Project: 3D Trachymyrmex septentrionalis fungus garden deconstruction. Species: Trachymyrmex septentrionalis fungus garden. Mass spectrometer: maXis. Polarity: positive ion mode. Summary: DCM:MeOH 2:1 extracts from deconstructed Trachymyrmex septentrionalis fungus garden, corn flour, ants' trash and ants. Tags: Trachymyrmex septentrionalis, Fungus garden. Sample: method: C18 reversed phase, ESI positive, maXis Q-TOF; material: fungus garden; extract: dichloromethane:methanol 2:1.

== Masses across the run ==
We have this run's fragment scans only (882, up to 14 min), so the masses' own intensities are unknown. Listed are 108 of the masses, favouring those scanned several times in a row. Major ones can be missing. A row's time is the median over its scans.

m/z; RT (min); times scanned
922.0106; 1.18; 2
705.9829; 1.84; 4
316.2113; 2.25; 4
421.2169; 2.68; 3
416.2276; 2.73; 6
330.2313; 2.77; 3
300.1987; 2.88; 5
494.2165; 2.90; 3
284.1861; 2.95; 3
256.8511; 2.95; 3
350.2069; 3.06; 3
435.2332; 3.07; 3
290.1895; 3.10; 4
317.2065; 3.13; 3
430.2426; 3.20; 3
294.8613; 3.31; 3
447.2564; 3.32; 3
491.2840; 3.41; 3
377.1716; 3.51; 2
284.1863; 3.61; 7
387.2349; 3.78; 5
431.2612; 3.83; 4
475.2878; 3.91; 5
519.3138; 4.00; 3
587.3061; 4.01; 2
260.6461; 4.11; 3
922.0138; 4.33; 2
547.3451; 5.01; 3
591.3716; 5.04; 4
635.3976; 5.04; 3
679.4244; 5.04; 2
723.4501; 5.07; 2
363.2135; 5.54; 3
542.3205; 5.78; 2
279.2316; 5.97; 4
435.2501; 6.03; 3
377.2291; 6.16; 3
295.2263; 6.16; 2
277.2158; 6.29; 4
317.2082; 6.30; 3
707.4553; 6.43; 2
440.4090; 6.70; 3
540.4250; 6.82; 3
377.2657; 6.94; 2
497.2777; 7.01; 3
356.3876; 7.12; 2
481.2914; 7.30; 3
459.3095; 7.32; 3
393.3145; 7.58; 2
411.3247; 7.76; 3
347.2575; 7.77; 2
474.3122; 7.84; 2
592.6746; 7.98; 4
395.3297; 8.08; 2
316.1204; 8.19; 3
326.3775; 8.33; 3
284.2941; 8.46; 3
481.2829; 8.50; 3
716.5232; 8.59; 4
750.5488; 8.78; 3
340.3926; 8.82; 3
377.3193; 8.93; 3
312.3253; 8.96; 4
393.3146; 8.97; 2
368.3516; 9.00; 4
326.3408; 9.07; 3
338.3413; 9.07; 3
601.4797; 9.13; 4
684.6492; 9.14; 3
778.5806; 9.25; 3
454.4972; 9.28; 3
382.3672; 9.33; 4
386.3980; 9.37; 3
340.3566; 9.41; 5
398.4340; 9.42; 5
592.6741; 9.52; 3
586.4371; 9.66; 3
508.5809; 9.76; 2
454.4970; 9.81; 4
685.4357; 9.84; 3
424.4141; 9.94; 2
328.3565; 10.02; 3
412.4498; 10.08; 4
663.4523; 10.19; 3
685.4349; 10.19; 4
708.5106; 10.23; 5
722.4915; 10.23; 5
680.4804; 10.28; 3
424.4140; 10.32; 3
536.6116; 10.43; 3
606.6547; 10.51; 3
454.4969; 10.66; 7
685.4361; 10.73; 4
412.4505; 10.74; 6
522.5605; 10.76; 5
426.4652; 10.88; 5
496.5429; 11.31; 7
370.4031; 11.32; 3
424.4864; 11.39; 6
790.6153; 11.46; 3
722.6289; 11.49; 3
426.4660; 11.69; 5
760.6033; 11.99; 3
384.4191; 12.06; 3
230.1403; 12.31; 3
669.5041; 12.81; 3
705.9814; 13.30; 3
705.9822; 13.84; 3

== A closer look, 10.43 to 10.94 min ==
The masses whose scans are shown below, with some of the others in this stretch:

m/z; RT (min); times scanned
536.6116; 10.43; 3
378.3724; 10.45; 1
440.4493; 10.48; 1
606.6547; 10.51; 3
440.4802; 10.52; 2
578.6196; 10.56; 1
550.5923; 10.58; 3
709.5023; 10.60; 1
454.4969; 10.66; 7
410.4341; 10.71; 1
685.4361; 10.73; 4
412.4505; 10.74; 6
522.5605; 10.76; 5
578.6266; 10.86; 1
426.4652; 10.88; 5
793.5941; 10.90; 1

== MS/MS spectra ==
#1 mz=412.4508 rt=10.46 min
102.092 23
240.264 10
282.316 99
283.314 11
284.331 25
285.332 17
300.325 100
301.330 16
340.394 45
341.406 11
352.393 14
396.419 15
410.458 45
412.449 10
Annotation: Ion formula C27H58NO+; adduct and structure open. (p = 0.98).
Peak formulas, by exact mass: 102.092: C5H12NO+; 282.316: C19H40N+; 284.331: C19H42N+; 300.325: C19H42NO+; 340.394: C23H50N+ (loss of C4H8O); 352.393: C24H50N+ (loss of C3H8O); 396.419: C26H54NO+ (loss of CH4); 412.449: C27H58NO+ precursor
Candidates for C27H58NO [M]+, with the chance of each: 18% 2-hydroxypropyl(trioctyl)azanium, CCCCCCCC[N+](CCCCCCCC)(CCCCCCCC)CC(C)O; 82% something else

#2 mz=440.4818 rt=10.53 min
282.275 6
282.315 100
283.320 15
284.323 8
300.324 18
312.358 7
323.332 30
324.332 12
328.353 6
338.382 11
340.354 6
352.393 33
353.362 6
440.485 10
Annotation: Tentative composition C29H62NO+. (p = 0.84).
Peak formulas, by exact mass: 282.315: C19H40N+; 352.393: C24H50N+ (loss of C5H12O); 440.485: C29H62NO+ precursor

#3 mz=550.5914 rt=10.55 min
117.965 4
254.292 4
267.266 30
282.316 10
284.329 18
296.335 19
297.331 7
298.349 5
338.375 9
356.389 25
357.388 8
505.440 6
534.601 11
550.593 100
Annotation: Tentative composition C37H76NO+.

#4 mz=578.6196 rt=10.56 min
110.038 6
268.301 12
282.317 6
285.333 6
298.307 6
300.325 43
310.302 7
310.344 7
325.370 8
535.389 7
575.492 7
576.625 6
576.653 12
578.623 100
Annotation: Tentative composition C39H80NO+. This scan alone may not settle the call.

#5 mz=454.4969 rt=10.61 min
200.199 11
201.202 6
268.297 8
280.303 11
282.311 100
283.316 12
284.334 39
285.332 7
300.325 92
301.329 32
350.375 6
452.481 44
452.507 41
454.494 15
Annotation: Tentative composition C30H64NO+. This scan alone may not settle the call.

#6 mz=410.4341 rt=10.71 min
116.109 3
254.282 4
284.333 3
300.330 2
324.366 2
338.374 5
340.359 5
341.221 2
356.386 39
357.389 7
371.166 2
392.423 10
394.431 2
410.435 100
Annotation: Tentative composition C27H56NO+. This scan alone may not settle the call.

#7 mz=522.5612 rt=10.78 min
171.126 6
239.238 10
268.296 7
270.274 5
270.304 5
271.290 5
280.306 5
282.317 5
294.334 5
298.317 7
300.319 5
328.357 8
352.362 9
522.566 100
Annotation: Tentative composition C35H72NO+. This scan alone may not settle the call.

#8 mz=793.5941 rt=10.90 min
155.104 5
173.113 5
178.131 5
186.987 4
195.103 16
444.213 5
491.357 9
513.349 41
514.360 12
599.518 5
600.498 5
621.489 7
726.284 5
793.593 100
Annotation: Tentative composition C48H82NaO7+. This scan alone may not settle the call.

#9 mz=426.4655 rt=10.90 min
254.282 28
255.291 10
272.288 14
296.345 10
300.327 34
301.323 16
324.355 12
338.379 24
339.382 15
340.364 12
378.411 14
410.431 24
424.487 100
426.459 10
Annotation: Tentative composition C28H60NO+. This scan alone may not settle the call. Much of the strong signal is not assigned to this ion.

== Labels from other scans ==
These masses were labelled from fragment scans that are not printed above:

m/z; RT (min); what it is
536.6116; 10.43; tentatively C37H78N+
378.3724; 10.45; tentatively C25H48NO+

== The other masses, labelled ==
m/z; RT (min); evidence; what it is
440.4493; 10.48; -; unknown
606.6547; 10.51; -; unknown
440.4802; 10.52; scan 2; tentatively C29H62NO+
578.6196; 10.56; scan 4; tentatively C39H80NO+
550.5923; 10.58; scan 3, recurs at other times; tentatively C37H76NO+ (perhaps background, or a peak's tail)
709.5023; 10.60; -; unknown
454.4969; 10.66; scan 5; tentatively C30H64NO+
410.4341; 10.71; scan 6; tentatively C27H56NO+
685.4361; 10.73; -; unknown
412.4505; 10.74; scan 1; C27H58NO+
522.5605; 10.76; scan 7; tentatively C35H72NO+
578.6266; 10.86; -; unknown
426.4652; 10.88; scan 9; tentatively C28H60NO+ (the spectrum may be mixed)
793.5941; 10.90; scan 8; tentatively C48H82NaO7+